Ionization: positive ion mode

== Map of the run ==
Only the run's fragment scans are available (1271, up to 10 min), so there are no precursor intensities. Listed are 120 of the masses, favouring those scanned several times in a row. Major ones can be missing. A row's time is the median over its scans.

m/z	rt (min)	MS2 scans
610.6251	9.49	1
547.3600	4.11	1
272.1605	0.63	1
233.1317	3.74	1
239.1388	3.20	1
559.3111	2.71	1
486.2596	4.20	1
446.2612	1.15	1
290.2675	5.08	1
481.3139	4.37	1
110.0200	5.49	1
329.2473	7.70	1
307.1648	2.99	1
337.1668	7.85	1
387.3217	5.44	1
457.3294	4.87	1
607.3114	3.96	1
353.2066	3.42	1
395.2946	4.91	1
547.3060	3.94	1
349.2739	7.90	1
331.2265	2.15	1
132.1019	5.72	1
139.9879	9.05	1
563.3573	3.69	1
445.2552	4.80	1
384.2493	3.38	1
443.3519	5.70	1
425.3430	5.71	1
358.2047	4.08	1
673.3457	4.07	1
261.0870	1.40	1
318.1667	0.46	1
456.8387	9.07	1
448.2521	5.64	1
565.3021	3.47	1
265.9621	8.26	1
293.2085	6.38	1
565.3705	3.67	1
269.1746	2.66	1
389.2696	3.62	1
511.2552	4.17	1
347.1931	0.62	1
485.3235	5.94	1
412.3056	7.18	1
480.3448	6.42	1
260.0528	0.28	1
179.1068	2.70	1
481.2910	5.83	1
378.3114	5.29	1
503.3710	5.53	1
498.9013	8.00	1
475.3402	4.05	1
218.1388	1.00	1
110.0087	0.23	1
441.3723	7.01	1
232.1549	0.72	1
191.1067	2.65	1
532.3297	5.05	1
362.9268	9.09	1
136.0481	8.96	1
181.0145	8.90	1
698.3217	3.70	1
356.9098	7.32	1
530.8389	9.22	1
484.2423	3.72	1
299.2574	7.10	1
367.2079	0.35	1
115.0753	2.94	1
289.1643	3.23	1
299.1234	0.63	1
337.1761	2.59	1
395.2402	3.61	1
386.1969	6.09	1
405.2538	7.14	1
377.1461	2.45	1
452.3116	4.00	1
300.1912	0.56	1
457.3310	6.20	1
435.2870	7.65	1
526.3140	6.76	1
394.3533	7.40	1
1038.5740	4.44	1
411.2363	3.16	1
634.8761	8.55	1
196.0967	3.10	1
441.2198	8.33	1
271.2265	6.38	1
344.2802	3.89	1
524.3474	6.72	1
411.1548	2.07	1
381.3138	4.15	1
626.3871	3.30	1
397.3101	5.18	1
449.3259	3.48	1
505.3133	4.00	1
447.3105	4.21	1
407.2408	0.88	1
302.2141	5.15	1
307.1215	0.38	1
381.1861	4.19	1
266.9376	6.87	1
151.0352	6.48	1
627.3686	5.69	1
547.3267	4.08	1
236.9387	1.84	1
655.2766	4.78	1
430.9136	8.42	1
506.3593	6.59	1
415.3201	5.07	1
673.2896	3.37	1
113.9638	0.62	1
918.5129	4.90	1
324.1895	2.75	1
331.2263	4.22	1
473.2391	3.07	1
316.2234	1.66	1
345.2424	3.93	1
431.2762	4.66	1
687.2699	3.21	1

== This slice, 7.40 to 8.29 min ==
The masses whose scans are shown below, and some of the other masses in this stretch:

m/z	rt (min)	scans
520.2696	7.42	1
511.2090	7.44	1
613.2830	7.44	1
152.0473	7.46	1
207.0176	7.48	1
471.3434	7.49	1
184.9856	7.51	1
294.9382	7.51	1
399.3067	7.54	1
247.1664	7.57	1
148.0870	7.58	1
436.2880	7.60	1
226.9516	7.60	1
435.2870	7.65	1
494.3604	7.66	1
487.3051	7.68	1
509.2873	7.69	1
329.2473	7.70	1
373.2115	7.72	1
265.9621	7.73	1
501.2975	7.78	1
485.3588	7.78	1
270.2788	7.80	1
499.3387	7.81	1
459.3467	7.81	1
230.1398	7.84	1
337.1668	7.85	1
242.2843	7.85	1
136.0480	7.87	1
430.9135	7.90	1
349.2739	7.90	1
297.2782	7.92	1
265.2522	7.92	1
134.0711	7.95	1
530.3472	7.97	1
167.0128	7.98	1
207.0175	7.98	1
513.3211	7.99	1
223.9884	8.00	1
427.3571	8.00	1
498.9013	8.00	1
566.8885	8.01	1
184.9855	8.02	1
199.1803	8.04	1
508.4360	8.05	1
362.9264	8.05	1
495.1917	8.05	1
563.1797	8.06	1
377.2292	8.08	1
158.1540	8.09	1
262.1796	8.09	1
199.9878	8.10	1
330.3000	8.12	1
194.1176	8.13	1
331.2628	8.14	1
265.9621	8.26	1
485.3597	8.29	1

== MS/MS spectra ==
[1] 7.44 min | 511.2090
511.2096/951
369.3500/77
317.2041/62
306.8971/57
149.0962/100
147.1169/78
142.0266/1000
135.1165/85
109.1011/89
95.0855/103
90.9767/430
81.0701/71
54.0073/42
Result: Tentative composition C30H32NaO6+. This scan alone may not settle the call.
Assigned peaks: 81.0701 C6H9+; 95.0855 C7H11+; 109.1011 C8H13+; 135.1165 C10H15+; 142.0266 C6H6O4+•; 147.1169 C11H15+; 149.0962 C10H13O+; 511.2096 C30H32NaO6+ (precursor)

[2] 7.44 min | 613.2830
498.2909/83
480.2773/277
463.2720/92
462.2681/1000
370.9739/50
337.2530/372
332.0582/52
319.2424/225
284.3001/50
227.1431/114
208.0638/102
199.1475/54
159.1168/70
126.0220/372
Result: [M+NH4]+ of C26H45NO10S2; a weak lead is 3-Sulfocholyltaurine, CC(CCC(=O)NCCS(=O)(=O)O)C1CCC2C3C(O)CC4CC(OS(=O)(=O)O)CCC4(C)C3CC(O)C12C or something close to it.
Assigned peaks: 126.0220 C2H8NO3S+; 159.1168 C12H15+; 199.1475 C15H19+; 208.0638 C7H14NO4S+; 227.1431 C16H19O+; 332.0582 C16H14NO5S+; 462.2681 C22H40NO9+ loss of C4H9NOS2; 498.2909 C23H48NO6S2+ loss of C3HNO4
Candidates for C26H45NO10S2 [M+NH4]+, with the chance of each: 3-Sulfocholyltaurine, CC(CCC(=O)NCCS(=O)(=O)O)C1CCC2C3C(O)CC4CC(OS(=O)(=O)O)CCC4(C)C3CC(O)C12C 0.28; CC(CCC(=O)NCCS(=O)(=O)O)C1CCC2C3C(OS(=O)(=O)O)CC4CC(O)CCC4(C)C3CC(O)C12C 0.14; CC(CCC(=O)NCCS(=O)(=O)O)C1CCC2C3C(O)CC4CC(O)CCC4(C)C3CC(OS(=O)(=O)O)C12C (in silico) 0.03; other 0.55

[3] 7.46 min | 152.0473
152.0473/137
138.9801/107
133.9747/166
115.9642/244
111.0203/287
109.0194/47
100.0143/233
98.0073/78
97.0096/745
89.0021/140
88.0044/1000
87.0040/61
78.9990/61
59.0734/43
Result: Tentative composition C6H11KNO+. This ion alone may not settle the call. Much of the strong signal is not assigned to this ion.

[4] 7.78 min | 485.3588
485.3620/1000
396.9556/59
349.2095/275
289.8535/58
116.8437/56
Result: Tentative composition C29H50NaO4+. This ion alone may not settle the call.

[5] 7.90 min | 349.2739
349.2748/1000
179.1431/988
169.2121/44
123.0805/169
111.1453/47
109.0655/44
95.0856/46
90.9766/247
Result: [M+H]+ of C22H36O3; a weak lead is 12,15-Epoxy-13,14-dimethyleicosa-10,12,14-trienoic acid, CCCCCc1oc(C=CCCCCCCCCC(=O)O)c(C)c1C or something close to it.
Assigned peaks: 95.0856 C7H11+; 109.0655 C7H9O+; 123.0805 C8H11O+; 179.1431 C12H19O+ loss of C10H18O2; 349.2748 C22H37O3+ (precursor)
Candidates for C22H36O3 [M+H]+, with the chance of each: 12,15-Epoxy-13,14-dimethyleicosa-10,12,14-trienoic acid, CCCCCc1oc(C=CCCCCCCCCC(=O)O)c(C)c1C 0.30; 10-(4-octylfuran-3-yl)dec-8-enoic acid, CCCCCCCCc1cocc1CC=CCCCCCCC(=O)O 0.04; other 0.66

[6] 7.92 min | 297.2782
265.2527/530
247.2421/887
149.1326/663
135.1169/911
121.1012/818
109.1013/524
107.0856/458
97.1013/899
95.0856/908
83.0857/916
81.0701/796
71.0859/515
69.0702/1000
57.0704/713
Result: A weak lead: FA 18:1 methyl ester, C19H36O2, [M+H]+.
Assigned peaks: 57.0704 C4H9+; 69.0702 C5H9+; 71.0859 C5H11+; 81.0701 C6H9+; 83.0857 C6H11+; 95.0856 C7H11+; 97.1013 C7H13+; 107.0856 C8H11+; 109.1013 C8H13+ loss of C11H24O2; 121.1012 C9H13+; 135.1169 C10H15+; 149.1326 C11H17+; 247.2421 C18H31+; 265.2527 C18H33O+ loss of CH4O

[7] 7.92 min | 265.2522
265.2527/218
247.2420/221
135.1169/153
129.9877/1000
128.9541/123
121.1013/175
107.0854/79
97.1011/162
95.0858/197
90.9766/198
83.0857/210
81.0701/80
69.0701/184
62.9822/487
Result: Tentative composition C18H33O+. Much of the strong signal is not assigned to this ion.

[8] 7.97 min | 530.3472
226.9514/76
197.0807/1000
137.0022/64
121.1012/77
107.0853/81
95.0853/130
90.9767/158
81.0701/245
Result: Tentative composition C31H48NO6+.
Assigned peaks: 81.0701 C6H9+; 95.0853 C7H11+; 107.0853 C8H11+; 121.1012 C9H13+; 197.0807 C10H13O4+

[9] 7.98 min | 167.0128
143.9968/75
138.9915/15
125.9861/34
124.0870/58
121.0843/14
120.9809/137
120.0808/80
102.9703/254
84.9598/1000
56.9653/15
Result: Likely inorganic or metal-containing ion.

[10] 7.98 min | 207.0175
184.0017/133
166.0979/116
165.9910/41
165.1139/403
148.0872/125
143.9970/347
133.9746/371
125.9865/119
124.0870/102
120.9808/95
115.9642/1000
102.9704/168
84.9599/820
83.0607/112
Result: Likely inorganic or metal-containing ion. This scan alone may not settle the call.

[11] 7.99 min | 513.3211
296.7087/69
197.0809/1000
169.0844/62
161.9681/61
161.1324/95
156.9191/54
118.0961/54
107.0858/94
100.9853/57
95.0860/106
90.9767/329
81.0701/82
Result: Likely formula C31H44O6 ([M+H]+, ion C31H45O6+). This scan alone may not settle the call.
Assigned peaks: 81.0701 C6H9+; 95.0860 C7H11+; 107.0858 C8H11+; 161.1324 C12H17+; 197.0809 C10H13O4+

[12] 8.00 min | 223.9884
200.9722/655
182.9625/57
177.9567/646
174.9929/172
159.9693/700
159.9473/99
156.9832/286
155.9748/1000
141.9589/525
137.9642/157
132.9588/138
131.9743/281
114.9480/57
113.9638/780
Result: Likely inorganic or metal-containing ion.

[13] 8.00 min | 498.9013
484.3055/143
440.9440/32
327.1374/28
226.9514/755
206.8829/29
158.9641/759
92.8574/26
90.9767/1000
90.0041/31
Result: Likely salt cluster ion.

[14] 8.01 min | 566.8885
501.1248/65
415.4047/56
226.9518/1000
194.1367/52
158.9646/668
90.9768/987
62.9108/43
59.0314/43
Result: Likely salt cluster ion.

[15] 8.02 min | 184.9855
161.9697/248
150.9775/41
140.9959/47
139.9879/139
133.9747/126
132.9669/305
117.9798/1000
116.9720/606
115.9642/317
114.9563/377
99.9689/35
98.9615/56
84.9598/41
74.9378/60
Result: Likely inorganic or metal-containing ion.

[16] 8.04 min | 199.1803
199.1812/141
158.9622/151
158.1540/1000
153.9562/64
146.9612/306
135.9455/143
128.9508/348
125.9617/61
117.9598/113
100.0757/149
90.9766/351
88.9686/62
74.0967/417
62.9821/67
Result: Tentative composition C11H23N2O+.
Assigned peaks: 74.0967 C4H12N+ loss of C7H11NO; 100.0757 C5H10NO+ loss of C6H13N; 158.1540 C9H20NO+ loss of C2H3N; 199.1812 C11H23N2O+ (precursor)

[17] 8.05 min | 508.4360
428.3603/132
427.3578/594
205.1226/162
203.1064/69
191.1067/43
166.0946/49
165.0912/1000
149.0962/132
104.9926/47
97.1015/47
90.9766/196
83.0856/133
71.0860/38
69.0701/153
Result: Likely formula C31H54O4 ([M+NH4]+, ion C31H58NO4+). Likely class: Prenol lipids. This scan alone may not settle the call.
Assigned peaks: 69.0701 C5H9+; 83.0856 C6H11+; 97.1015 C7H13+; 149.0962 C10H13O+; 165.0912 C10H13O2+; 191.1067 C12H15O2+; 203.1064 C13H15O2+; 205.1226 C13H17O2+; 427.3578 C29H47O2+

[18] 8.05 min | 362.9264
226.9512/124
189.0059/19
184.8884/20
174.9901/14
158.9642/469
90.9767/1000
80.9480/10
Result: Likely salt cluster ion.

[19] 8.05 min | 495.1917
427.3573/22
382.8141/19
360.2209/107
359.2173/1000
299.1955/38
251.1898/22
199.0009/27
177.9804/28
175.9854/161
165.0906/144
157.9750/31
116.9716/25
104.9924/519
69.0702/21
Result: No confident match or formula.

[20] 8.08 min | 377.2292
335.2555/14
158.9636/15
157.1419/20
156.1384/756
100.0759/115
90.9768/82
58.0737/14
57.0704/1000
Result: By mass alone: 156.1384 C9H18NO+, 100.0759 C5H10NO+, 57.0704 C4H9+. Tentative formulas, best first: C17H33N2O7+ 0.10.

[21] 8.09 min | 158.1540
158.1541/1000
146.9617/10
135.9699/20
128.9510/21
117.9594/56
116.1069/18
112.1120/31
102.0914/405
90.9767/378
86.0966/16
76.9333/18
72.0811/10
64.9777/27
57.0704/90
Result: Likely formula C9H19NO ([M+H]+, ion C9H20NO+).
Assigned peaks: 57.0704 C4H9+ loss of C5H11NO; 102.0914 C5H12NO+ loss of C4H8; 112.1120 C7H14N+ loss of C2H6O; 116.1069 C6H14NO+ loss of C3H6; 158.1541 C9H20NO+ (precursor)

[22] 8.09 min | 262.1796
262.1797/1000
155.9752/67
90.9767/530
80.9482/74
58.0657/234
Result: Tentative composition C16H24NO2+. This scan alone may not settle the call.

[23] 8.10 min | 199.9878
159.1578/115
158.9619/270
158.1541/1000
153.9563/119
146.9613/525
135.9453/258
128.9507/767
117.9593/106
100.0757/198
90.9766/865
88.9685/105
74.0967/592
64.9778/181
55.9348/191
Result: Likely inorganic or metal-containing ion.

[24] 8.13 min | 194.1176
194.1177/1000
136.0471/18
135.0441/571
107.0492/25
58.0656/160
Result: [M]+ of C11H16NO2; best candidate, uncertain: (4-carboxyphenyl)methyl-trimethylazanium, C[N+](C)(C)Cc1ccc(C(=O)O)cc1.
Assigned peaks: 58.0656 C3H8N+ loss of C8H8O2; 107.0492 C7H7O+ loss of C4H9NO; 135.0441 C8H7O2+ loss of C3H9N; 194.1177 C11H16NO2+ (precursor)
Candidates for C11H16NO2 [M]+, with the chance of each: (4-carboxyphenyl)methyl-trimethylazanium, C[N+](C)(C)Cc1ccc(C(=O)O)cc1 0.58; (3-carboxyphenyl)methyl-trimethylazanium, C[N+](C)(C)Cc1cccc(C(=O)O)c1 0.06; other 0.36

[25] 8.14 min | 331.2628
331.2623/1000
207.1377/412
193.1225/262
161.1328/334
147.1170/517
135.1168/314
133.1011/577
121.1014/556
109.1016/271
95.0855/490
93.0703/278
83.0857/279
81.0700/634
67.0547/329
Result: A weak lead: FA 22:4;O, C22H36O3, [M+H-H2O]+.
Assigned peaks: 67.0547 C5H7+; 81.0700 C6H9+; 83.0857 C6H11+; 93.0703 C7H9+; 95.0855 C7H11+; 109.1016 C8H13+; 121.1014 C9H13+; 133.1011 C10H13+ loss of C12H22O2; 135.1168 C10H15+ loss of C12H20O2; 147.1170 C11H15+ loss of C11H20O2; 161.1328 C12H17+ loss of C10H18O2; 193.1225 C12H17O2+ loss of C10H18; 207.1377 C13H19O2+ loss of C9H16; 331.2623 C22H35O2+ (precursor)

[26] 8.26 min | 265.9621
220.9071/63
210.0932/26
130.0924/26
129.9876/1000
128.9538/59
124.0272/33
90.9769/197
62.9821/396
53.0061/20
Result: Likely inorganic or metal-containing ion.

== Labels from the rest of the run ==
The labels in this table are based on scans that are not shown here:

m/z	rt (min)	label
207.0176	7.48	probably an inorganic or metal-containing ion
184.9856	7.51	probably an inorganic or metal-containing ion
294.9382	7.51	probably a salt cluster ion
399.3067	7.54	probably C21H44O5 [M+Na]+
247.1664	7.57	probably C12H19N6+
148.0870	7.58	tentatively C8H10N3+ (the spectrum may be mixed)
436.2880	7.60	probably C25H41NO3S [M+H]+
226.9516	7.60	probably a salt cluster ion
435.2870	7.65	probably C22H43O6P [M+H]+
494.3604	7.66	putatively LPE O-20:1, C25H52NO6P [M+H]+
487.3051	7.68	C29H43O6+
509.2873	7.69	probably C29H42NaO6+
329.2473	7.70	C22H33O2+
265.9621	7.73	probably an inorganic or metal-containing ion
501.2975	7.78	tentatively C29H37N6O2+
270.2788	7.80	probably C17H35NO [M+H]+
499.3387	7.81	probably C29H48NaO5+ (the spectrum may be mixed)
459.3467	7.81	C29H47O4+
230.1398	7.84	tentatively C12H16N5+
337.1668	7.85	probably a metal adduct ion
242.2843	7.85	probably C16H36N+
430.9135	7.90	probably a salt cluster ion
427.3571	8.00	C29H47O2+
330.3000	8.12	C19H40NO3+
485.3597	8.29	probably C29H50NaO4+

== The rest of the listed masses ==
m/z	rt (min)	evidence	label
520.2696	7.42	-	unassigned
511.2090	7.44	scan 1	tentatively C30H32NaO6+
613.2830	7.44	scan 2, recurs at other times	tentatively 3-Sulfocholyltaurine or an isomer, C26H45NO10S2 [M+NH4]+ (perhaps background, or a peak's tail)
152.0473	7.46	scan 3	tentatively C6H11KNO+ (the spectrum may be mixed)
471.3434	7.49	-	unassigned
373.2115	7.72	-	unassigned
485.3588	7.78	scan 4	tentatively C29H50NaO4+
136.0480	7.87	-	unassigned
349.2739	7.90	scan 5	tentatively 12,15-Epoxy-13,14-dimethyleicosa-10,12,14-trienoic acid or an isomer, C22H36O3 [M+H]+
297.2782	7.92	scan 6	tentatively FA 18:1 methyl ester, C19H36O2 [M+H]+
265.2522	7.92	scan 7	tentatively C18H33O+ (the spectrum may be mixed)
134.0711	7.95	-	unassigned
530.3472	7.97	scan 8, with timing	probably [M+NH4]+ of the molecule that gives 513.3211 (C31H44O6)
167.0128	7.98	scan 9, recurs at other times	probably an inorganic or metal-containing ion (perhaps background, or a peak's tail)
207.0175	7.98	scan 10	probably an inorganic or metal-containing ion
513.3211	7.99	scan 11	probably C31H44O6 [M+H]+
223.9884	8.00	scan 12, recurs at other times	probably an inorganic or metal-containing ion (perhaps background, or a peak's tail)
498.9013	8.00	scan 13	probably a salt cluster ion
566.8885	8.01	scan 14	probably a salt cluster ion
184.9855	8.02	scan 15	probably an inorganic or metal-containing ion
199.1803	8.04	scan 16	tentatively C11H23N2O+
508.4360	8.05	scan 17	probably C31H54O4 [M+NH4]+
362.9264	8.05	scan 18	probably a salt cluster ion
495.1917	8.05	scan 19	unassigned
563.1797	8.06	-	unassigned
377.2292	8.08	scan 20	unassigned
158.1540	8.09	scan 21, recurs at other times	probably C9H19NO [M+H]+ (perhaps background, or a peak's tail)
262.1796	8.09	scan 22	tentatively C16H24NO2+
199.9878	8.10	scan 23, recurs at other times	probably an inorganic or metal-containing ion (perhaps background, or a peak's tail)
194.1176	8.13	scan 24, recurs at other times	tentatively (4-carboxyphenyl)methyl-trimethylazanium, C11H16NO2 [M]+, usually a lab contaminant (perhaps background, or a peak's tail)
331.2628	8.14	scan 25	tentatively FA 22:4;O, C22H36O3 [M+H-H2O]+
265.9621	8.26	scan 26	probably an inorganic or metal-containing ion

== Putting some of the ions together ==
- At 7.99 min, 2 masses probably come from one molecule, C31H44O6: 513.3211 [M+H]+ and 530.3472 [M+NH4]+.